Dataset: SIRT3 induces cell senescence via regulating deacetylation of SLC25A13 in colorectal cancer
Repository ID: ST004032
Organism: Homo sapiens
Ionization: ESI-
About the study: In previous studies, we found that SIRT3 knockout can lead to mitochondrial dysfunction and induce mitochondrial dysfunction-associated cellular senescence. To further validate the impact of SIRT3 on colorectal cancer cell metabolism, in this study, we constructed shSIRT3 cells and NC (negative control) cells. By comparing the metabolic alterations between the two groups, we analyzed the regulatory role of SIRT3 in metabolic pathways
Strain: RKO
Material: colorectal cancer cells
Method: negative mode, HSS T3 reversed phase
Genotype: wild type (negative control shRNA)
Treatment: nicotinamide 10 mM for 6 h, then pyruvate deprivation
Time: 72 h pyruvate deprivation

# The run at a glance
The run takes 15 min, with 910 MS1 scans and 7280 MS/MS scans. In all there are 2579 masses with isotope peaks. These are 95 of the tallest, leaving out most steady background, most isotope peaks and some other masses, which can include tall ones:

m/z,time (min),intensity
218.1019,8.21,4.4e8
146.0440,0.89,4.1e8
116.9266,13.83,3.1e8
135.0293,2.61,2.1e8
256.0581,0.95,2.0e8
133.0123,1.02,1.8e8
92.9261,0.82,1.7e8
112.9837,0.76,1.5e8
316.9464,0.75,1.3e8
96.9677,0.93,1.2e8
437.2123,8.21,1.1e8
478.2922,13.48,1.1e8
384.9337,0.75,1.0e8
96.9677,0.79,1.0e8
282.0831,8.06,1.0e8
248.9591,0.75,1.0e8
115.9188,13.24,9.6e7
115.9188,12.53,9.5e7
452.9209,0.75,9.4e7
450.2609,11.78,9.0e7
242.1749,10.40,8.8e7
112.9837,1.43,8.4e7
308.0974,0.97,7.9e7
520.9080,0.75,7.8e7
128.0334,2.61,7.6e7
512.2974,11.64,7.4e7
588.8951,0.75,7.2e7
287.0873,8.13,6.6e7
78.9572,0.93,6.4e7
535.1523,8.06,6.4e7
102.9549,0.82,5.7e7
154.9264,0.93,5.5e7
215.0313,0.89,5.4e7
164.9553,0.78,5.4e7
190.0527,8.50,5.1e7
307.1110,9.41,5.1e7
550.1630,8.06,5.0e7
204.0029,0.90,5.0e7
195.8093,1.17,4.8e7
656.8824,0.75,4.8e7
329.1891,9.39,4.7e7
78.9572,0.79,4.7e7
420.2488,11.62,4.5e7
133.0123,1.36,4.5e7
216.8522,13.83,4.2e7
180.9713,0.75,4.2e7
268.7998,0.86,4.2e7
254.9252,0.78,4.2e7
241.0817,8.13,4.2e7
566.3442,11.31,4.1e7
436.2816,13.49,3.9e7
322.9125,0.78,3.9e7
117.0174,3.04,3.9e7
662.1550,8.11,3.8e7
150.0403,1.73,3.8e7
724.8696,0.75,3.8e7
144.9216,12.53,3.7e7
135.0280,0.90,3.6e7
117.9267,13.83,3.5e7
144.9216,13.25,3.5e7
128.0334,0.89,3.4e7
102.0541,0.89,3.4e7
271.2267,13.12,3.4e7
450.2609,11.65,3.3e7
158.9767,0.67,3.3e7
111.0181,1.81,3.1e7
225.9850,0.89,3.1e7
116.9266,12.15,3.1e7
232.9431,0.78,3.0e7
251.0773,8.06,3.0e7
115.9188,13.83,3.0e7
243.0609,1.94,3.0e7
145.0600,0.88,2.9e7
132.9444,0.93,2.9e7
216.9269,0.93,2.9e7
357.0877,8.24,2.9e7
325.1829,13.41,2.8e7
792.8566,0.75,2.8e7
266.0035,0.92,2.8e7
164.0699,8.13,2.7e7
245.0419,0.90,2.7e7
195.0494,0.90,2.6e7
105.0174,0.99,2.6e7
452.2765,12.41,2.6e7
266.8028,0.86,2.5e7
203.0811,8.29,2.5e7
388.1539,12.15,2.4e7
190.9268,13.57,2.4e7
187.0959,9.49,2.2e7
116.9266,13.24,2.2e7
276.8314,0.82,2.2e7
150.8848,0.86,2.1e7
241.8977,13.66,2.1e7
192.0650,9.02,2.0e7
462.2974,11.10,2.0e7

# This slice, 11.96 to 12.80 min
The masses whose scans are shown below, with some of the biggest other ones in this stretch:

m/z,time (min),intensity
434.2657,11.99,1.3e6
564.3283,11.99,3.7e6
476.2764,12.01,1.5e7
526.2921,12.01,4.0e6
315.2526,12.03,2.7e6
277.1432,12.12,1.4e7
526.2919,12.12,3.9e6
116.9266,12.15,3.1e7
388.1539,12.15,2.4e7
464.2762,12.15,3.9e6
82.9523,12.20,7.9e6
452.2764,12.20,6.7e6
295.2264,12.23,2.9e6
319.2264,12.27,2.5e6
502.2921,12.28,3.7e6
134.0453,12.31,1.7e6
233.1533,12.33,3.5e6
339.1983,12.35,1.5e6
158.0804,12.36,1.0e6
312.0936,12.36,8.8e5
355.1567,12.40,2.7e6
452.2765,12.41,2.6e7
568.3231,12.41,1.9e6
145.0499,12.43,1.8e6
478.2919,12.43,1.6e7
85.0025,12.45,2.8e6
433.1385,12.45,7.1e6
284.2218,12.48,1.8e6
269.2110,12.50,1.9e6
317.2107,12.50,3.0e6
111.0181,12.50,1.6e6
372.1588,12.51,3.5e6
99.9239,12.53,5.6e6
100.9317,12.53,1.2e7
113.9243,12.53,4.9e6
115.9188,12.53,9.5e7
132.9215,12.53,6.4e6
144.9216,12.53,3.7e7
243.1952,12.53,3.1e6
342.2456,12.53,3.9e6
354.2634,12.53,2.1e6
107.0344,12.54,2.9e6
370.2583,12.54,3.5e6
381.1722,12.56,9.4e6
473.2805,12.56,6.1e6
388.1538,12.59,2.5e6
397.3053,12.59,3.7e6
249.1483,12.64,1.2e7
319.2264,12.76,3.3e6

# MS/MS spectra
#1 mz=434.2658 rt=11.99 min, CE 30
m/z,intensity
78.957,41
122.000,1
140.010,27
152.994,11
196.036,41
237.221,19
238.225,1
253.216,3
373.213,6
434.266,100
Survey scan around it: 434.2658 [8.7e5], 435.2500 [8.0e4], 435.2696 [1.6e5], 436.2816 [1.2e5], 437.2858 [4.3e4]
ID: Ion formula C21H41NO6P-; adduct and structure open. Confidence 1.00. Class: Glycerophospholipids.
Assigned peaks: 140.010 = C2H7NO4P-; 196.036 = C5H11NO5P-; 237.221 = C16H29O- (loss of C5H12NO5P); 253.216 = C16H29O2- (loss of C5H12NO4P); 373.213 = C19H34O5P- (loss of C2H7NO); 434.266 = C21H41NO6P- precursor

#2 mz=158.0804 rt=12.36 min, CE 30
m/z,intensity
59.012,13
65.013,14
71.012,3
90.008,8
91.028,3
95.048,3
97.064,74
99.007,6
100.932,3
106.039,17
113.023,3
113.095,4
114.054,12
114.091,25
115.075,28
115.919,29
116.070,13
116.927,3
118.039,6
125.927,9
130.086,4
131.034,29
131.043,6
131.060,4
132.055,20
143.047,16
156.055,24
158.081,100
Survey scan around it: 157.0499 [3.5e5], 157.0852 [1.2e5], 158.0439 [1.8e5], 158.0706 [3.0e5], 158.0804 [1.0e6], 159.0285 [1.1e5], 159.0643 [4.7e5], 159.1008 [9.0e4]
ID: Mass differences fit C2H2O to 116.070, HNCO to 115.075, CO2 to 114.091.

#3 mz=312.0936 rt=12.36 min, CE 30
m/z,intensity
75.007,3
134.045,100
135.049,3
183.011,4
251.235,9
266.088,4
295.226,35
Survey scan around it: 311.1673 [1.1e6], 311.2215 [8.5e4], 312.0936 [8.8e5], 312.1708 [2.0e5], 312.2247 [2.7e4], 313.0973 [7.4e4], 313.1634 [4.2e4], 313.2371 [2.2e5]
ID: Tentative composition C11H14N5O6-. Confidence 0.83.
Assigned peaks: 134.045 = C4H8NO4- (loss of C7H6N4O2)

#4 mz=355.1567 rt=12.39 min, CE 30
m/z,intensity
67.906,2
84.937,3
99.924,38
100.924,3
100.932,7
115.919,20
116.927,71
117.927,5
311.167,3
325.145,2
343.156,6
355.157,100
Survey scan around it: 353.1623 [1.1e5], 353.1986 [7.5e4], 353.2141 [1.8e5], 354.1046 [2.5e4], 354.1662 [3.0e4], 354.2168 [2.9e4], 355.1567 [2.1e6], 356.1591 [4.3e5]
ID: Likely iron adduct ion: FeC17H31O4-. Confidence 0.54.

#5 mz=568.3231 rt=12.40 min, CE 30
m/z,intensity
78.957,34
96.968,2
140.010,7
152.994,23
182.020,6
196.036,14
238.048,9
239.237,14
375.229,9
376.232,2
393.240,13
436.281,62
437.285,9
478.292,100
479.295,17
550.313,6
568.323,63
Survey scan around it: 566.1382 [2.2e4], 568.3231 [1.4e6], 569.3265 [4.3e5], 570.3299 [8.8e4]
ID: Tentative composition C26H51NO10P-. Confidence 0.88. Class: Glycerophospholipids.
Assigned peaks: 152.994 = C3H6O5P-; 182.020 = C4H9NO5P-; 196.036 = C5H11NO5P-; 238.048 = C7H13NO6P-; 239.237 = C16H31O-; 375.229 = C19H36O5P- (loss of C7H15NO5); 393.240 = C19H38O6P- (loss of C7H13NO4); 436.281 = C21H43NO6P- (loss of C5H8O4); 478.292 = C23H45NO7P- (loss of C3H6O3); 550.313 = C26H49NO9P- (loss of H2O); 568.323 = C26H51NO10P- precursor

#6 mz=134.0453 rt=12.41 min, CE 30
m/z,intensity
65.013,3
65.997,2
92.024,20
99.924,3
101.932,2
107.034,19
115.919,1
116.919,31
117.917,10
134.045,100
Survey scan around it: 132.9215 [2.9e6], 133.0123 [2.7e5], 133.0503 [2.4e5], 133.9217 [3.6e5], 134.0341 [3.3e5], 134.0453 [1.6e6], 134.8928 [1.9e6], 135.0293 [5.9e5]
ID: Tentative composition C4H8NO4-. Possibly formed in the source.

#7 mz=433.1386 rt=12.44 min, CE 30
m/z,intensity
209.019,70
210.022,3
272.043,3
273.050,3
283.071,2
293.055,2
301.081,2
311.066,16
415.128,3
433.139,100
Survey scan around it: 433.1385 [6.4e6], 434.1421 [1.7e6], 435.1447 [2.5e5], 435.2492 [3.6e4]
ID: Candidate ion formulas, none certain: C16H25N4O8S-, score 0.24.

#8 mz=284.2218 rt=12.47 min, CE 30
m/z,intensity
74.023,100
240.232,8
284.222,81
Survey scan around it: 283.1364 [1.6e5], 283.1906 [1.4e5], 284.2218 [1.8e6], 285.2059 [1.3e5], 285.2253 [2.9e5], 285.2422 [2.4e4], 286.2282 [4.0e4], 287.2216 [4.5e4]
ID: Ion formula C16H30NO3-; adduct and structure open. Much of the strong signal is not assigned to this ion.

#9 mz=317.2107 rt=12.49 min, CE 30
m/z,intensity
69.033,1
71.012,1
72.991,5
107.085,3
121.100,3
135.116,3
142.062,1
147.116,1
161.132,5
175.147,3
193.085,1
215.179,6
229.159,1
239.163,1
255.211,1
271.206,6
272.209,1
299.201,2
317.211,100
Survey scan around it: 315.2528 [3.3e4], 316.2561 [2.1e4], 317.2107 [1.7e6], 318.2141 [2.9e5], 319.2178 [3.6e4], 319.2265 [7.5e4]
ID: Ion formula C20H29O3-; adduct and structure open.

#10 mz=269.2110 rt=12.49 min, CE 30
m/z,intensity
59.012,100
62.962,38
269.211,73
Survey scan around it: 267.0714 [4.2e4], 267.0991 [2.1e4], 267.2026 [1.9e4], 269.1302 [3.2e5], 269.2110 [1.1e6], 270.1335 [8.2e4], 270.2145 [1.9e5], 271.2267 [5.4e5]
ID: Tentative composition C16H29O3-. Much of the strong signal is not assigned to this ion.

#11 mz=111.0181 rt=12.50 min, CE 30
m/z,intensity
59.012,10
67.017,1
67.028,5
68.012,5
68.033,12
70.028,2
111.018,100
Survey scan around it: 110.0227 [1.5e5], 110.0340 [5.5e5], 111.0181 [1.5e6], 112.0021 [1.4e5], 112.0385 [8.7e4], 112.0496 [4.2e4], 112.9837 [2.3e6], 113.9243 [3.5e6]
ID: Mass differences fit HNCO to 68.012, CO2 to 67.028.

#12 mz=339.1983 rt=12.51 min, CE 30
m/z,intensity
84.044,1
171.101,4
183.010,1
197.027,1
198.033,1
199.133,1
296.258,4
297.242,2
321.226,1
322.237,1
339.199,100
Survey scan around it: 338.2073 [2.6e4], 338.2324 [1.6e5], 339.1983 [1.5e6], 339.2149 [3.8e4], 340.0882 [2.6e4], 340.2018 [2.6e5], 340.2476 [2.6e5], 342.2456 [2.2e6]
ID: Tentative composition C19H31O3S-.

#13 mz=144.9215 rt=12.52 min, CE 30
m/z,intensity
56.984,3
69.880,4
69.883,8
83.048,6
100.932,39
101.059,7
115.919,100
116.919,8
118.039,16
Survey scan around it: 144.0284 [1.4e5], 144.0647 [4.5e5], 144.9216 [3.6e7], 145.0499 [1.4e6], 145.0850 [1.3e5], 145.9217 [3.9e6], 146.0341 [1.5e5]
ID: Reads as inorganic or metal-containing ion. Confidence 0.80.

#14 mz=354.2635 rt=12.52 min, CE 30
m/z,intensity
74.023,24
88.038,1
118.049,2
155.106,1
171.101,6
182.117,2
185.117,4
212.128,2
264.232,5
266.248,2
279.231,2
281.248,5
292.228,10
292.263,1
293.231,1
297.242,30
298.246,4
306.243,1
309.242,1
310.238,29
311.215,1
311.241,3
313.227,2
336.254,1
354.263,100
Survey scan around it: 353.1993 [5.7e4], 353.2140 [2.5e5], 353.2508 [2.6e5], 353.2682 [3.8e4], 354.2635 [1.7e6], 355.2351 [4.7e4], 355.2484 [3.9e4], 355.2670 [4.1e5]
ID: Tentative composition C20H36NO4-. Confidence 0.54.
Assigned peaks: 171.101 = C9H15O3- (loss of C11H21NO); 182.117 = C10H16NO2- (loss of C10H20O2); 185.117 = C10H17O3- (loss of C10H19NO); 212.128 = C11H18NO3- (loss of C9H18O); 264.232 = C17H30NO- (loss of C3H6O3); 266.248 = C17H32NO- (loss of C3H4O3); 279.231 = C18H31O2- (loss of C2H5NO2); 281.248 = C18H33O2- (loss of C2H3NO2); 292.263 = C19H34NO- (loss of CH2O3); 297.242 = C18H33O3- (loss of C2H3NO); 306.243 = C19H32NO2- (loss of CH4O2); 309.242 = C19H33O3- (loss of CH3NO); 310.238 = C18H32NO3- (loss of C2H4O); 354.263 = C20H36NO4- precursor

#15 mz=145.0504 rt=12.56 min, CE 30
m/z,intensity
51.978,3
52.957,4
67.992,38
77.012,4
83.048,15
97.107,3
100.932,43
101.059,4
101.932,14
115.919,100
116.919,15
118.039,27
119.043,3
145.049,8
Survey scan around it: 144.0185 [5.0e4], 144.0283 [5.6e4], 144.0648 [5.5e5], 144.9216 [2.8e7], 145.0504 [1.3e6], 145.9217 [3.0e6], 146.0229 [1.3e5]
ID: Ion formula C6H9O4-; adduct and structure open. Much of the strong signal is not assigned to this ion. The spectrum may be mixed.

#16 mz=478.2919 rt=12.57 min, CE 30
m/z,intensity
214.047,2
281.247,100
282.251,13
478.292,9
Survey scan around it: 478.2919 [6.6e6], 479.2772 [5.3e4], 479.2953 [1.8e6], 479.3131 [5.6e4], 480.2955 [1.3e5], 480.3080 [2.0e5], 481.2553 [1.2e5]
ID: Lipid: LPE 18:1 (C23H46NO7P, [M-H]-).
Assigned peaks: 281.247 = C18H33O2- (loss of C5H12NO5P); 478.292 = C23H45NO7P- precursor

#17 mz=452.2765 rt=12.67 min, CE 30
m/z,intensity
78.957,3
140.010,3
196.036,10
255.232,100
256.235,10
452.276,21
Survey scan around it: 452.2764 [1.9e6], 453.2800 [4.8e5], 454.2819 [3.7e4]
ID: lysophosphatidylethanolamine; LPE 16:0; C21H44NO7P; [M-H]-.
Assigned peaks: 196.036 = C5H11NO5P-; 255.232 = C16H31O2- (loss of C5H12NO5P); 452.276 = C21H43NO7P- precursor

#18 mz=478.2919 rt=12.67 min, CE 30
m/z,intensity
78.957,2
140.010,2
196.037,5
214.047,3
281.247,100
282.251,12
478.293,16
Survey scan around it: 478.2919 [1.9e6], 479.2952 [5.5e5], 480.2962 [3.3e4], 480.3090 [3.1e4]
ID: lysophosphatidylethanolamine; LPE 18:1; C23H46NO7P; [M-H]-.
Assigned peaks: 196.037 = C5H11NO5P-; 281.247 = C18H33O2- (loss of C5H12NO5P); 478.293 = C23H45NO7P- precursor

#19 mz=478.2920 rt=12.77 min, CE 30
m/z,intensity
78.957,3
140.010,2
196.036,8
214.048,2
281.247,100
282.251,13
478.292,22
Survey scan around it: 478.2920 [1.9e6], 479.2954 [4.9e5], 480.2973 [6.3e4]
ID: LPE 18:1, C23H46NO7P, [M-H]-; lysophosphatidylethanolamine by its class-specific fragments. Double-bond position and branching are not determined.
Assigned peaks: 196.036 = C5H11NO5P-; 281.247 = C18H33O2- (loss of C5H12NO5P); 478.292 = C23H45NO7P- precursor

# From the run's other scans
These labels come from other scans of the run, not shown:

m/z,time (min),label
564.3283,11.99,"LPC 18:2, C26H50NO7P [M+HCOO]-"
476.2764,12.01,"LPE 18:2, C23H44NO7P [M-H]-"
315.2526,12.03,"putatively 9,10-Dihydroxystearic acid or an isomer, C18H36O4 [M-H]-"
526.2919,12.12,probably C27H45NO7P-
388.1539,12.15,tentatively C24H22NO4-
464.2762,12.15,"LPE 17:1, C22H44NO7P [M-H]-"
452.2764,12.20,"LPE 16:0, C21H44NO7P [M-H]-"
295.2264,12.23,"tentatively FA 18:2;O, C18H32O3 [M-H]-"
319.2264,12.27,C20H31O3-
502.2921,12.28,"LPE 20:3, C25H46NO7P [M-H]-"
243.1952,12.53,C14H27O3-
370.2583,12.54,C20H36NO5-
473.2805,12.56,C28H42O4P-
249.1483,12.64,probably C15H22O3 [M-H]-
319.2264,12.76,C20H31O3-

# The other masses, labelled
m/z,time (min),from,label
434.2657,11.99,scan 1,C21H41NO6P-
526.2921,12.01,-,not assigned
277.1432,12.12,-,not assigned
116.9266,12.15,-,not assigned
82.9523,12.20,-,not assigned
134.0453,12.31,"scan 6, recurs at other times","tentatively C4H8NO4- (perhaps background, or a peak's tail)"
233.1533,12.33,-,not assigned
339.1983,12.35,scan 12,tentatively C19H31O3S-
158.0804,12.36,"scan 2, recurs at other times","not assigned (perhaps background, or a peak's tail)"
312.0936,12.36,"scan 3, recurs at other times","tentatively C11H14N5O6- (perhaps background, or a peak's tail)"
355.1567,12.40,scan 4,probably an iron adduct ion
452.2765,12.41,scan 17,"LPE 16:0, C21H44NO7P [M-H]-"
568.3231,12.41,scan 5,tentatively C26H51NO10P-
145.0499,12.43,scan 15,probably C6H9O4- (the spectrum may be mixed)
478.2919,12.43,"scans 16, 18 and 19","LPE 18:1, C23H46NO7P [M-H]-"
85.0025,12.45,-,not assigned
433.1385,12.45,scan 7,not assigned
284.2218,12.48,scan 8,probably C16H30NO3- (the spectrum may be mixed)
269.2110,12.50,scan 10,tentatively C16H29O3- (the spectrum may be mixed)
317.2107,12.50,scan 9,probably C20H29O3-
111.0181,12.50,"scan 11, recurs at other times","not assigned (perhaps background, or a peak's tail)"
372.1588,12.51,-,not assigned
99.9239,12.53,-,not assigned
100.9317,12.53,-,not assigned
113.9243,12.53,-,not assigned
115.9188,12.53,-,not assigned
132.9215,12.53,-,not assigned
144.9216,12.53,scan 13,probably an inorganic or metal-containing ion
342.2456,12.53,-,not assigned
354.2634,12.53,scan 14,tentatively C20H36NO4-
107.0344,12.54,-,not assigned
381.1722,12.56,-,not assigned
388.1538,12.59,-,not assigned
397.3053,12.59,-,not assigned